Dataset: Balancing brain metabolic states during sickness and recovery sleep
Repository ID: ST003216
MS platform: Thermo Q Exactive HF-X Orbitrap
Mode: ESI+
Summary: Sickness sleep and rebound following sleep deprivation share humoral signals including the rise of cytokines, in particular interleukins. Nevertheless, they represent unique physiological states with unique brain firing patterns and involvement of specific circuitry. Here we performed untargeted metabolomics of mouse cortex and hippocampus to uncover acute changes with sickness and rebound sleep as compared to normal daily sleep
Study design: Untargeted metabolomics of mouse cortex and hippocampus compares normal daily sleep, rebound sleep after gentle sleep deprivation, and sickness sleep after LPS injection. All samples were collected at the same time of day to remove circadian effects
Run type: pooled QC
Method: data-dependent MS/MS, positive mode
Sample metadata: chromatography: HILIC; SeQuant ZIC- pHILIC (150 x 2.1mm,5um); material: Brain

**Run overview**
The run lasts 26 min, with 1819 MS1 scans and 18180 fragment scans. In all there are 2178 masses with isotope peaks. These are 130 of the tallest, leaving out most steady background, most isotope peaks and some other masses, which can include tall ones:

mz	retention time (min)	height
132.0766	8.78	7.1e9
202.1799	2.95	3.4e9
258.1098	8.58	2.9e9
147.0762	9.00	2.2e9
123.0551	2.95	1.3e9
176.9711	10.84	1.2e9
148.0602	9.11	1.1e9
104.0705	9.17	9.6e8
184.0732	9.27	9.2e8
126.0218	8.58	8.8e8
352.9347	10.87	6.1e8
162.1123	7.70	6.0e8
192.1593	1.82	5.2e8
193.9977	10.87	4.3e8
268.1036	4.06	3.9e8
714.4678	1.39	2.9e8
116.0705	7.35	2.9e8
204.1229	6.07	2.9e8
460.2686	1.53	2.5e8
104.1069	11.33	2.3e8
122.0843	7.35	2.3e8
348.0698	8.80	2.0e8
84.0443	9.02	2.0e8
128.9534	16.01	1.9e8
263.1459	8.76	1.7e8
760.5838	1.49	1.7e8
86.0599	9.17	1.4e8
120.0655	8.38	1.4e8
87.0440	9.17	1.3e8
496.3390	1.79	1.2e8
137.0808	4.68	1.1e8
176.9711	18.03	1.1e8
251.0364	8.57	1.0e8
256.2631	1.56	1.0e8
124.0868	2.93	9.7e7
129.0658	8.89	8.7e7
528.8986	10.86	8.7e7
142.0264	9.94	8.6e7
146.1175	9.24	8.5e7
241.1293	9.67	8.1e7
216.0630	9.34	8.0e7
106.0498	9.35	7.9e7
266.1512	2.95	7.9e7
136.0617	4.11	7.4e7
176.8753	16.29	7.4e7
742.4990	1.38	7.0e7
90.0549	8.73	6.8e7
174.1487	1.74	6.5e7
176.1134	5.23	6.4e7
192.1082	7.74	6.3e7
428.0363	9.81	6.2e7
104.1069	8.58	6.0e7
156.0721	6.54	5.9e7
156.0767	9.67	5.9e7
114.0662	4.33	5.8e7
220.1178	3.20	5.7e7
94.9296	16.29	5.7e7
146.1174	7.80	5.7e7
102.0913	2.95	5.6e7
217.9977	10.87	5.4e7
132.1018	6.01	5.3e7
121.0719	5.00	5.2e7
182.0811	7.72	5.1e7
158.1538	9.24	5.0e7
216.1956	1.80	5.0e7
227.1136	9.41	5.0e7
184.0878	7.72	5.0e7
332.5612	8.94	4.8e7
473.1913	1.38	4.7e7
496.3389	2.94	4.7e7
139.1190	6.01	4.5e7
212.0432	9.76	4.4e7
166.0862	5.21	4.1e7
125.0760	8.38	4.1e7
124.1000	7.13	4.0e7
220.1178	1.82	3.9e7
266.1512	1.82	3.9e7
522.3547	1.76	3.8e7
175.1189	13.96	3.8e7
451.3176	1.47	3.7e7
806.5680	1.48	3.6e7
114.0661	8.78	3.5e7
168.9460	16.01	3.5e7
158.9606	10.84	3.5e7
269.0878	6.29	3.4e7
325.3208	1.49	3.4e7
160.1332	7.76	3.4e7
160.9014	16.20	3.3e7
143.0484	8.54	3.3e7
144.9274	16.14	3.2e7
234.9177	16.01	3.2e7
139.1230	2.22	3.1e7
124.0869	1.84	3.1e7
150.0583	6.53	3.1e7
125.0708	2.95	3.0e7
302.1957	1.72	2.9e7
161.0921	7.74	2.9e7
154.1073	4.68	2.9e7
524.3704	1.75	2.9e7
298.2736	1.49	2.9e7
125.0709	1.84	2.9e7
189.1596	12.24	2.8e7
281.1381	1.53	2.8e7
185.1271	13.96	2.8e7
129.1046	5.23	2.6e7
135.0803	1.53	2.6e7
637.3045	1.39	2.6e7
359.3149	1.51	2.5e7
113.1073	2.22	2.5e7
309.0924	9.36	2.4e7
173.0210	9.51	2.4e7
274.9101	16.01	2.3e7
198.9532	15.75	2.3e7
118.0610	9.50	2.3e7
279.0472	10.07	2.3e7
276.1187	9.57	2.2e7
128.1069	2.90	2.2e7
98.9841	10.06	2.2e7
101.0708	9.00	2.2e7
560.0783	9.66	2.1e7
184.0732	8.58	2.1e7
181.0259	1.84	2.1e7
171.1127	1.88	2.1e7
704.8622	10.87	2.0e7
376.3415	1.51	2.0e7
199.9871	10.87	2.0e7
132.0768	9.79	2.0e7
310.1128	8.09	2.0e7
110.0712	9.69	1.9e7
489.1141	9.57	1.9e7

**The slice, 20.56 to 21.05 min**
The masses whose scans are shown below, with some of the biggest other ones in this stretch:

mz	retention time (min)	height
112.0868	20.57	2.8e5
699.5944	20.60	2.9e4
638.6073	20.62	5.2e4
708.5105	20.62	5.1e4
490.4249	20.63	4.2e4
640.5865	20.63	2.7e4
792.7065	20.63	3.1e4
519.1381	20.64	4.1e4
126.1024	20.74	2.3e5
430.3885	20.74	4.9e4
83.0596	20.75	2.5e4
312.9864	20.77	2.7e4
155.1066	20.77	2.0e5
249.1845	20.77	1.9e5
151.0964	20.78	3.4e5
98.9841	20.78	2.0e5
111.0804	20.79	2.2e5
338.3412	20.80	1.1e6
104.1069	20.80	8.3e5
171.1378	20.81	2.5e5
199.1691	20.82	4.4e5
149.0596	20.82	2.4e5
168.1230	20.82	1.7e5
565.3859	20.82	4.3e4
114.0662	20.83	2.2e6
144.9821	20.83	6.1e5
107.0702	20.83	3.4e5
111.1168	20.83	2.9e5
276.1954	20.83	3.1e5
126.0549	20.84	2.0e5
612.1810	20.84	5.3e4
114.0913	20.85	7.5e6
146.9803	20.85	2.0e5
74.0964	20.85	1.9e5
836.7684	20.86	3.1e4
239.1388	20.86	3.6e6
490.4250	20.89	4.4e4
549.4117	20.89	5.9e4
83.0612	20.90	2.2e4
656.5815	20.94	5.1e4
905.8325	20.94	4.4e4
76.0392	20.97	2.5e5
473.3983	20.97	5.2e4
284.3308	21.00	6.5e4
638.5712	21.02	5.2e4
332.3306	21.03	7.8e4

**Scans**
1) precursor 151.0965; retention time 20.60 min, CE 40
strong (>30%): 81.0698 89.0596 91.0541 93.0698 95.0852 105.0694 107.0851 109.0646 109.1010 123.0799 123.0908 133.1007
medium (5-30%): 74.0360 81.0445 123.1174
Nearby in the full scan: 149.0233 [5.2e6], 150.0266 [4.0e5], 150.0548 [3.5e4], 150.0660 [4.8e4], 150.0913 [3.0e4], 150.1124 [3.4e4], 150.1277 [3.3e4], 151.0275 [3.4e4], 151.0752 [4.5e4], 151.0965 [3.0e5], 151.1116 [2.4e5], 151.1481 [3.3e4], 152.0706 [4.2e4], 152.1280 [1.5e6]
Likely formula C6H14O4 ([M+H]+, ion C6H15O4+). Much of the strong signal is not assigned to this ion. The spectrum may be mixed.

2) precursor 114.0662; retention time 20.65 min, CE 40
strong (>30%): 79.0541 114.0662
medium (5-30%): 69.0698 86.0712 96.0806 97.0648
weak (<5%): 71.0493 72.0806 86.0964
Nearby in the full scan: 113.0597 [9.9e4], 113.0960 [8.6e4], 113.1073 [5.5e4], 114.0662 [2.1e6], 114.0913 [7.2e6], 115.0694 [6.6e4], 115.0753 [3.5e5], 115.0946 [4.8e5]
Tentative composition C4H8N3O+. The call may need more than this one scan. The spectrum may be mixed.

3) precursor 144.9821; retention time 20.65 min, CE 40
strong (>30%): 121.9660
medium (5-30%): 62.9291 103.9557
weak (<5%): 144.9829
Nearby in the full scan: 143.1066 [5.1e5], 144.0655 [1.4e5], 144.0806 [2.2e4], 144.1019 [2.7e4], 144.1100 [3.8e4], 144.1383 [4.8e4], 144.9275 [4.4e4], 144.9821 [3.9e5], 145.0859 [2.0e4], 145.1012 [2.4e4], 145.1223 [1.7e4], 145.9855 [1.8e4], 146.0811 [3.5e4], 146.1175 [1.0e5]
Likely inorganic or metal-containing ion.

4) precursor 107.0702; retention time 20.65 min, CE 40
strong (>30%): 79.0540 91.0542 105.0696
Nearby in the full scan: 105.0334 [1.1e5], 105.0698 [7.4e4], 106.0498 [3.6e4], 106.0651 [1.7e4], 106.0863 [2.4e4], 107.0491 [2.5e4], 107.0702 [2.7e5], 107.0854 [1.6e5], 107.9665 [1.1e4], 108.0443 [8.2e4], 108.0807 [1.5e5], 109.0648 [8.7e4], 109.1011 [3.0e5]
Likely formula C4H10O3 ([M+H]+, ion C4H11O3+).

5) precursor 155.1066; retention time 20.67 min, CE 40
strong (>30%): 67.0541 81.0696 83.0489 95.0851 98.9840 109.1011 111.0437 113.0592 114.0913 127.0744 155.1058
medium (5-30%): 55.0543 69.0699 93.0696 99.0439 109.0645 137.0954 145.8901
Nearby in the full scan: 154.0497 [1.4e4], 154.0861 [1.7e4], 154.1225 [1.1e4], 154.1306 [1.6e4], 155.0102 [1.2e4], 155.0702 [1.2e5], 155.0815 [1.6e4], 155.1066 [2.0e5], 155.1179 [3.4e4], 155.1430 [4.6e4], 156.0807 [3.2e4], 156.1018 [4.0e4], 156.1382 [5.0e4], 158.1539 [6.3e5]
Likely formula C9H14O2 ([M+H]+, ion C9H15O2+). The spectrum may be mixed.
Fragment ions:
- 55.0543 C4H7+
- 67.0541 C5H7+ (loss of C4H8O2)
- 69.0699 C5H9+ (loss of C4H6O2)
- 81.0696 C6H9+ (loss of C3H6O2)
- 83.0489 C5H7O+ (loss of C4H8O)
- 93.0696 C7H9+ (loss of C2H6O2)
- 95.0851 C7H11+ (loss of C2H4O2)
- 99.0439 C5H7O2+ (loss of C4H8)
- 109.0645 C7H9O+ (loss of C2H6O)
- 109.1011 C8H13+ (loss of CH2O2)
- 111.0437 C6H7O2+ (loss of C3H8)
- 113.0592 C6H9O2+ (loss of C3H6)
- 127.0744 C7H11O2+ (loss of C2H4)
- 137.0954 C9H13O+ (loss of H2O)
- 155.1058 precursor

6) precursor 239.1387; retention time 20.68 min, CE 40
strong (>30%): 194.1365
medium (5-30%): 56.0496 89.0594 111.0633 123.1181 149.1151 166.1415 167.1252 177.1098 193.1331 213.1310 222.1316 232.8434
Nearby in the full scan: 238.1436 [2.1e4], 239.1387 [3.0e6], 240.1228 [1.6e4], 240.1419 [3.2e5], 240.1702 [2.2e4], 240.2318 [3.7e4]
Tentative composition C12H19N2O3+. The call may need more than this one scan. Much of the strong signal is not assigned to this ion.

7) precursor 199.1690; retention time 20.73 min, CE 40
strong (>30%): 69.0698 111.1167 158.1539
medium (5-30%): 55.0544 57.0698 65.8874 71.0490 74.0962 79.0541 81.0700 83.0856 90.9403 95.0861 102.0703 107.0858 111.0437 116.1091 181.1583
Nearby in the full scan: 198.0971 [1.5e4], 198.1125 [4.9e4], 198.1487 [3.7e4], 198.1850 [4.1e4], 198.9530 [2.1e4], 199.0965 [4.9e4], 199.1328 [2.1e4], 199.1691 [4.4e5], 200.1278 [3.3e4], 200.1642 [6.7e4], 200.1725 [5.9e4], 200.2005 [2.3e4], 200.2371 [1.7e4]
Composition C12H23O2+; not identified further. Possibly formed in the source.
Fragment ions:
- 55.0544 C4H7+
- 57.0698 C4H9+
- 69.0698 C5H9+
- 71.0490 C4H7O+
- 79.0541 C6H7+
- 81.0700 C6H9+
- 83.0856 C6H11+
- 95.0861 C7H11+
- 107.0858 C8H11+
- 111.1167 C8H15+ (loss of C4H8O2)
- 181.1583 C12H21O+ (loss of H2O)

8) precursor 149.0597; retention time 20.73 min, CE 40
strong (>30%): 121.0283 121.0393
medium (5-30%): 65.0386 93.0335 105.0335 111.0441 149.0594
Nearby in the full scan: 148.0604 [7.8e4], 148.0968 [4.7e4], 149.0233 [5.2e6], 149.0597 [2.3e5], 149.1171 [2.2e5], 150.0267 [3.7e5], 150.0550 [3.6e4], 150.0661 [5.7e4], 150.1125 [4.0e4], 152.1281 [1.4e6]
Composition C9H9O2+; not identified further.
Chance of each structure for C9H10O3 [M+H-H2O]+:
- Ethyl salicylate, CCOC(=O)c1ccccc1O (0.20)
- 2-Ethoxybenzoic acid, CCOc1ccccc1C(=O)O (0.03)
- not listed (0.77)
Fragment ions:
- 65.0386 C5H5+ (loss of C4H4O2)
- 93.0335 C6H5O+ (loss of C3H4O)
- 105.0335 C7H5O+ (loss of C2H4O)
- 111.0441 C6H7O2+ (loss of C3H2)
- 121.0283 C7H5O2+ (loss of C2H4)
- 149.0594 precursor

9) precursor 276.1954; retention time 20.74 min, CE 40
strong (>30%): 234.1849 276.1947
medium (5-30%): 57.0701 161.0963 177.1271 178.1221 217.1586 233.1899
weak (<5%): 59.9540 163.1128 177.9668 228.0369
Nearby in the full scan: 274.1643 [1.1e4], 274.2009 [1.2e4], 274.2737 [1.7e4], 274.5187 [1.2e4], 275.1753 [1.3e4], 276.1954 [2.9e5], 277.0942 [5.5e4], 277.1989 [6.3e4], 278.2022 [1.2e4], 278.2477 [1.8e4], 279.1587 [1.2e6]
Composition C17H26NO2+; not identified further.
Fragment ions:
- 57.0701 C4H9+
- 161.0963 C11H13O+
- 177.1271 C12H17O+ (loss of C5H9NO)
- 178.1221 C11H16NO+ (loss of C6H10O)
- 217.1586 C15H21O+ (loss of C2H5NO)
- 233.1899 C16H25O+ (loss of HNCO)
- 234.1849 C15H24NO+ (loss of C2H2O)
- 276.1947 precursor

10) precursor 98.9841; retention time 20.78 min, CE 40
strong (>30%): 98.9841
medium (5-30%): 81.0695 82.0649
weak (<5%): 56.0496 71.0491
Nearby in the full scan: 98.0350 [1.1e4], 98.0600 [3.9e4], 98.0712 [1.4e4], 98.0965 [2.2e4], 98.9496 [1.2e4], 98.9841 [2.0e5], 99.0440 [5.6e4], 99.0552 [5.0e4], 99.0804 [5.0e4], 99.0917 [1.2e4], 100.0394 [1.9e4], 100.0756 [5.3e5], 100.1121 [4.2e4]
Tentative composition C2H4KO2+. Possibly formed in the source.

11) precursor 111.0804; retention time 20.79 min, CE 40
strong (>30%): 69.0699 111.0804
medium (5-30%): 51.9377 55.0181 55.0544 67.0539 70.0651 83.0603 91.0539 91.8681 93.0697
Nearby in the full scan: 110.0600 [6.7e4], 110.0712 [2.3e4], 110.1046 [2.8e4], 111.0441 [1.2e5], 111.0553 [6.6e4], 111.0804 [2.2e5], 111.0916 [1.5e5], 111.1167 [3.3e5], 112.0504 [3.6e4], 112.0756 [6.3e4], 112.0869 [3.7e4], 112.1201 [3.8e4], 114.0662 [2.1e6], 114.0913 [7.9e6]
Precursor loses C2H2O to 69.0699. Small ions: 93.0697 C7H9+, 83.0603 C4H7N2+, 70.0651 C4H8N+, 69.0699 C5H9+, 67.0539 C5H7+, 55.0544 C4H7+, 55.0181 C3H3O+. No formula scored well. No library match. The spectrum may be mixed.

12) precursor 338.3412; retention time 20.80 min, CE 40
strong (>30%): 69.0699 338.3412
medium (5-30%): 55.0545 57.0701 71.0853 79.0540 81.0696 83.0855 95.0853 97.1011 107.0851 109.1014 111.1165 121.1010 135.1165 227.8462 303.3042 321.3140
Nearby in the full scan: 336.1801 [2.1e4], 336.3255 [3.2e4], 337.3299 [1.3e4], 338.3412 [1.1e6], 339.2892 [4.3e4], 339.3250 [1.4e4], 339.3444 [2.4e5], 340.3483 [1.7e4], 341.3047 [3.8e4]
Likely formula C22H43NO ([M+H]+, ion C22H44NO+). Likely class: Fatty Acyls.
Fragment ions:
- 55.0545 C4H7+
- 57.0701 C4H9+
- 69.0699 C5H9+
- 71.0853 C5H11+
- 79.0540 C6H7+
- 81.0696 C6H9+
- 83.0855 C6H11+
- 95.0853 C7H11+
- 97.1011 C7H13+
- 107.0851 C8H11+
- 109.1014 C8H13+
- 111.1165 C8H15+
- 121.1010 C9H13+
- 135.1165 C10H15+
- 303.3042 C22H39+ (loss of H2O + NH3)
- 321.3140 C22H41O+ (loss of NH3)
- 338.3412 precursor

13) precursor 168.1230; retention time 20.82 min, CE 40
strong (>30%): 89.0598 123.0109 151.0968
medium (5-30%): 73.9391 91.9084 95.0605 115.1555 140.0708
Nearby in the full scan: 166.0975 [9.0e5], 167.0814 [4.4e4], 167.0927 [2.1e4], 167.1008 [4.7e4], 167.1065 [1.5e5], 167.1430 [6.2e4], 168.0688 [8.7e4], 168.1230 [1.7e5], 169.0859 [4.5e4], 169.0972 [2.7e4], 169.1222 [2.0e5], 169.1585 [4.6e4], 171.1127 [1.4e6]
[M+NH4]+ of C6H14O4; a weak lead is Triethylene glycol, OCCOCCOCCO or something close to it.

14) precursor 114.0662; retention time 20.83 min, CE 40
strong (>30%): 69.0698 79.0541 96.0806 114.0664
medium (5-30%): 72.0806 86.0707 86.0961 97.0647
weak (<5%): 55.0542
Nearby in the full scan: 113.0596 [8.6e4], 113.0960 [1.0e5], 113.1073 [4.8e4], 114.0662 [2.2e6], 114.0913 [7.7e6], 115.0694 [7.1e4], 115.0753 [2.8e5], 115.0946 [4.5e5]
Tentative composition C4H8N3O+. The call may need more than this one scan. The spectrum may be mixed.

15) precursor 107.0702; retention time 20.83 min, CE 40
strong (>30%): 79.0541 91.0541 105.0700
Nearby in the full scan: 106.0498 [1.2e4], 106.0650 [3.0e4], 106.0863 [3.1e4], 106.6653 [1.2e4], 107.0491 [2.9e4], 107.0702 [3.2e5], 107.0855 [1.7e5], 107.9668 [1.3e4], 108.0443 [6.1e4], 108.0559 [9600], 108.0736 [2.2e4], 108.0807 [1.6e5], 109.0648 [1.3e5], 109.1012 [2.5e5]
Likely formula C4H10O3 ([M+H]+, ion C4H11O3+). Much of the strong signal is not assigned to this ion.

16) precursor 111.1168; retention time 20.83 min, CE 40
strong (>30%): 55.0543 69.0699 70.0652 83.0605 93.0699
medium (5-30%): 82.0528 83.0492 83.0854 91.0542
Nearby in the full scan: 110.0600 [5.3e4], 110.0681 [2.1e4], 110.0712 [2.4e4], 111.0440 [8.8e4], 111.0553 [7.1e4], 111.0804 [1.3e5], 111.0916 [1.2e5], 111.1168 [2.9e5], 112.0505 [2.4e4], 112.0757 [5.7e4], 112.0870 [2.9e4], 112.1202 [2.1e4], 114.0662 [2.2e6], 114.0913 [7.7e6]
Precursor loses C3H6 to 69.0699, C4H8 to 55.0543. Small ions: 83.0854 C6H11+, 69.0699 C5H9+, 55.0543 C4H7+. No formula scored well. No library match. The spectrum may be mixed.

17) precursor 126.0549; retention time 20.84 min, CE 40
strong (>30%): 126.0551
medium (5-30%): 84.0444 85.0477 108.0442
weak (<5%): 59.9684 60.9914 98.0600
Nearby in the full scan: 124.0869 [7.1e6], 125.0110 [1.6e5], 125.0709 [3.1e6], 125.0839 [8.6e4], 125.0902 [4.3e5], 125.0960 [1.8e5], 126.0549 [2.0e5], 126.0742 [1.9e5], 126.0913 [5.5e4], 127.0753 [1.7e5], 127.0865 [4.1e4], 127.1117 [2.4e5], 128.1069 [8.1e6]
Likely formula C6H7NO2 ([M+H]+, ion C6H8NO2+). The spectrum may be mixed.

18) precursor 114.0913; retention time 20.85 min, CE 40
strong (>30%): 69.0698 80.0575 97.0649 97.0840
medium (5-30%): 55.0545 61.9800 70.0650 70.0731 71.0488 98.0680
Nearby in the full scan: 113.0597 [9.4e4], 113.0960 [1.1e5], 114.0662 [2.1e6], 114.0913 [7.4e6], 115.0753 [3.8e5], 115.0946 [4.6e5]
Likely formula C6H11NO ([M+H]+, ion C6H12NO+).
Fragment ions:
- 55.0545 C4H7+ (loss of C2H5NO)
- 69.0698 C5H9+ (loss of CH3NO)
- 70.0650 C4H8N+ (loss of C2H4O)
- 71.0488 C4H7O+ (loss of C2H5N)
- 97.0649 C6H9O+ (loss of NH3)

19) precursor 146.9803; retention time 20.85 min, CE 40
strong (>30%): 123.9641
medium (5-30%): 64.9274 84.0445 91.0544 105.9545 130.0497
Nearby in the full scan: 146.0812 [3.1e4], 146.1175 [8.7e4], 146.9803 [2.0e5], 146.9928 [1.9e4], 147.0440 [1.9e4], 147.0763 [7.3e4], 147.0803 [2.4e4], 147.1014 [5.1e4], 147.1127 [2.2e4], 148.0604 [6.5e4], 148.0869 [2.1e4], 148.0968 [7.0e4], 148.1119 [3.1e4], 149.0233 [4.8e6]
Likely inorganic or metal-containing ion. A better scan would help confirm this. The spectrum may be mixed.

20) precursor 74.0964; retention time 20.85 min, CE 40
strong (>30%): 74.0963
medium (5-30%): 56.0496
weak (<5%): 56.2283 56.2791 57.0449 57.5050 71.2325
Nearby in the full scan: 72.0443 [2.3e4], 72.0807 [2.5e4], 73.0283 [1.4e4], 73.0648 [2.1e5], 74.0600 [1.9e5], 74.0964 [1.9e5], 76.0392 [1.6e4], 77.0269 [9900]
Tentative composition C4H12N+. The spectrum may be mixed.

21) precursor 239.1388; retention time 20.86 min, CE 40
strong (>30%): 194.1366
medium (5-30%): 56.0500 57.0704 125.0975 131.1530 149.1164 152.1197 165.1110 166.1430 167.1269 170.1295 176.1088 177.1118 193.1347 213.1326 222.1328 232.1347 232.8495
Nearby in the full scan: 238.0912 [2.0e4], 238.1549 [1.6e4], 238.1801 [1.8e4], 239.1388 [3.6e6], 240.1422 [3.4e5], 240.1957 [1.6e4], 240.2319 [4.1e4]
Small ions: 57.0704 C4H9+, 56.0500 C3H6N+. No formula scored well. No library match.

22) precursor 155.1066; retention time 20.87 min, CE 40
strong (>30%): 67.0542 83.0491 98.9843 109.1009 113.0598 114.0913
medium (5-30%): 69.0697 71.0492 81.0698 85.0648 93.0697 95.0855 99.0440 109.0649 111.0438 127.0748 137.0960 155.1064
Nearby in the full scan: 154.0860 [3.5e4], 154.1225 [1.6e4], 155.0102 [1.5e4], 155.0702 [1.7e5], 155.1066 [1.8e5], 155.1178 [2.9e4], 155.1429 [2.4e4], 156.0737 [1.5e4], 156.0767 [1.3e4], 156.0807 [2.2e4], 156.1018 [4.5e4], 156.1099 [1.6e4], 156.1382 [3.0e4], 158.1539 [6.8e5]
Likely formula C9H14O2 ([M+H]+, ion C9H15O2+). The spectrum may be mixed.
Fragment ions:
- 67.0542 C5H7+ (loss of C4H8O2)
- 69.0697 C5H9+ (loss of C4H6O2)
- 71.0492 C4H7O+ (loss of C5H8O)
- 81.0698 C6H9+ (loss of C3H6O2)
- 83.0491 C5H7O+ (loss of C4H8O)
- 85.0648 C5H9O+ (loss of C4H6O)
- 93.0697 C7H9+ (loss of C2H6O2)
- 95.0855 C7H11+ (loss of C2H4O2)
- 99.0440 C5H7O2+ (loss of C4H8)
- 109.0649 C7H9O+ (loss of C2H6O)
- 109.1009 C8H13+ (loss of CH2O2)
- 111.0438 C6H7O2+ (loss of C3H8)
- 113.0598 C6H9O2+ (loss of C3H6)
- 127.0748 C7H11O2+ (loss of C2H4)
- 137.0960 C9H13O+ (loss of H2O)
- 155.1064 precursor

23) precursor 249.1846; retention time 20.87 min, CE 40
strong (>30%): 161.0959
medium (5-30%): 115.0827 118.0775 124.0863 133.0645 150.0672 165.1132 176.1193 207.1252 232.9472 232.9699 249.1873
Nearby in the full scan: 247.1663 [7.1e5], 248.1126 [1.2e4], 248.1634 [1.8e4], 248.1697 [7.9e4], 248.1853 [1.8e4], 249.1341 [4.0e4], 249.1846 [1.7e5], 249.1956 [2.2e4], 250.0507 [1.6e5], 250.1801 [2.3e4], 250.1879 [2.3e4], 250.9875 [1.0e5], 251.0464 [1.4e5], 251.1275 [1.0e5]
Likely formula C16H24O2 ([M+H]+, ion C16H25O2+).
Fragment ions:
- 118.0775 C9H10+•
- 133.0645 C9H9O+
- 150.0672 C9H10O2+•
- 161.0959 C11H13O+ (loss of C5H12O)
- 176.1193 C12H16O+•
- 249.1873 precursor

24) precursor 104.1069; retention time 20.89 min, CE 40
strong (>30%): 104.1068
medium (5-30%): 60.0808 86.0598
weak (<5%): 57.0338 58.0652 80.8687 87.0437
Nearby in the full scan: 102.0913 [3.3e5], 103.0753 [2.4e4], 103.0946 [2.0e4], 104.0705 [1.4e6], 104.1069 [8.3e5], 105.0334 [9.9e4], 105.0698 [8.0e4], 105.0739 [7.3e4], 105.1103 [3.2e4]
[M]+ of C5H14NO; best candidate, uncertain: Choline, C[N+](C)(C)CCO. Likely class: Organonitrogen compounds. The spectrum may be mixed.
Chance of each structure for C5H14NO [M]+:
- Choline, C[N+](C)(C)CCO (0.65)
- not listed (0.35)
Fragment ions:
- 57.0338 C3H5O+
- 58.0652 C3H8N+ (loss of C2H6O)
- 60.0808 C3H10N+ (loss of C2H4O)
- 104.1068 precursor

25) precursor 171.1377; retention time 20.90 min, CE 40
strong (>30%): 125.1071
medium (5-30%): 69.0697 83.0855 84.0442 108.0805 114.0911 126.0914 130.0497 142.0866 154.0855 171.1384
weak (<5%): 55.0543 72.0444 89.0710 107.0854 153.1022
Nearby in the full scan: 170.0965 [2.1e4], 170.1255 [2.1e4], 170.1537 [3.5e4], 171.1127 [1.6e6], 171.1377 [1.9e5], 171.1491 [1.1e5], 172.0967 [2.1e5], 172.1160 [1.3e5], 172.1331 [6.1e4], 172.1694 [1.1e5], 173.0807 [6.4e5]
Tentative composition C10H19O2+. The spectrum may be mixed.

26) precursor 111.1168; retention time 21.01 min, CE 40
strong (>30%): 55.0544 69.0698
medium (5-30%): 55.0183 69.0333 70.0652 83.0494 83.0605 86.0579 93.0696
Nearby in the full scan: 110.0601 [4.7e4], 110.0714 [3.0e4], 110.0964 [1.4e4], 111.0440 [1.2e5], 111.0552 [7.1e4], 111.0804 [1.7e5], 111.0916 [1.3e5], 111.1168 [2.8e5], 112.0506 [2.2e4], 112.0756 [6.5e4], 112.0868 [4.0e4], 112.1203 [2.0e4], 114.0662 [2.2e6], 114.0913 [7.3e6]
Precursor loses C3H6 to 69.0698, C4H8 to 55.0544. Small ions: 69.0698 C5H9+, 55.0544 C4H7+. No formula scored well. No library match. The spectrum may be mixed.

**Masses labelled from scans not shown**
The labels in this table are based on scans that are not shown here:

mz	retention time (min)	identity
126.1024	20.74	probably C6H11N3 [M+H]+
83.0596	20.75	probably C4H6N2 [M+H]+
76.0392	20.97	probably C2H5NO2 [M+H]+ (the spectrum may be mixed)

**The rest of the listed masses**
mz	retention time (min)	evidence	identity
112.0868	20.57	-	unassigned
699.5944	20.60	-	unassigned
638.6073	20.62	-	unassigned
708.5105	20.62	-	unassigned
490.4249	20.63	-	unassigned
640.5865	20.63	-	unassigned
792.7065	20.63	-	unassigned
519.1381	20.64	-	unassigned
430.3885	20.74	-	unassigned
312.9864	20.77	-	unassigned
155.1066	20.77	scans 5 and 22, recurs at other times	probably C9H14O2 [M+H]+ (the spectrum may be mixed) (perhaps background, or a peak's tail)
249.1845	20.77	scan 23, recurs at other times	probably C16H24O2 [M+H]+ (perhaps background, or a peak's tail)
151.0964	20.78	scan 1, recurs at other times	probably C6H14O4 [M+H]+ (the spectrum may be mixed) (perhaps background, or a peak's tail)
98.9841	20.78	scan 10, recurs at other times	tentatively C2H4KO2+ (perhaps background, or a peak's tail)
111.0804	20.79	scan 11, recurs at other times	unassigned (perhaps background, or a peak's tail)
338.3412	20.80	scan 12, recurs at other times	probably C22H43NO [M+H]+ (perhaps background, or a peak's tail)
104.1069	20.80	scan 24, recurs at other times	tentatively Choline, C5H14NO [M]+ (the spectrum may be mixed) (perhaps background, or a peak's tail)
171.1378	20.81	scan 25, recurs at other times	tentatively C10H19O2+ (the spectrum may be mixed) (perhaps background, or a peak's tail)
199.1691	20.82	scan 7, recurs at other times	C12H23O2+ (perhaps background, or a peak's tail)
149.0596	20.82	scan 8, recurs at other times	C9H9O2+ (perhaps background, or a peak's tail)
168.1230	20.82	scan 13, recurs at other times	tentatively Triethylene glycol or an isomer, C6H14O4 [M+NH4]+, usually a lab contaminant (perhaps background, or a peak's tail)
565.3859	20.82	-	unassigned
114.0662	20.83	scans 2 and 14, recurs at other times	tentatively C4H8N3O+ (the spectrum may be mixed) (perhaps background, or a peak's tail)
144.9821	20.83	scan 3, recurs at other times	probably an inorganic or metal-containing ion (perhaps background, or a peak's tail)
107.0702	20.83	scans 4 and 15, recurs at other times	probably C4H10O3 [M+H]+ (perhaps background, or a peak's tail)
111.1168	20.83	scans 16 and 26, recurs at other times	unassigned (perhaps background, or a peak's tail)
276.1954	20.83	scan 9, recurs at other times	C17H26NO2+ (perhaps background, or a peak's tail)
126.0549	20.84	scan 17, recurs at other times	probably C6H7NO2 [M+H]+ (the spectrum may be mixed) (perhaps background, or a peak's tail)
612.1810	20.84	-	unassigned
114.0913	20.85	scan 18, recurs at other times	probably C6H11NO [M+H]+ (perhaps background, or a peak's tail)
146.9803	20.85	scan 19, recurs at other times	probably an inorganic or metal-containing ion (perhaps background, or a peak's tail)
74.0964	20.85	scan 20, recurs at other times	tentatively C4H12N+ (the spectrum may be mixed) (perhaps background, or a peak's tail)
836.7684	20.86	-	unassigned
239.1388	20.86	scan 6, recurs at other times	tentatively C12H19N2O3+ (the spectrum may be mixed) (perhaps background, or a peak's tail)
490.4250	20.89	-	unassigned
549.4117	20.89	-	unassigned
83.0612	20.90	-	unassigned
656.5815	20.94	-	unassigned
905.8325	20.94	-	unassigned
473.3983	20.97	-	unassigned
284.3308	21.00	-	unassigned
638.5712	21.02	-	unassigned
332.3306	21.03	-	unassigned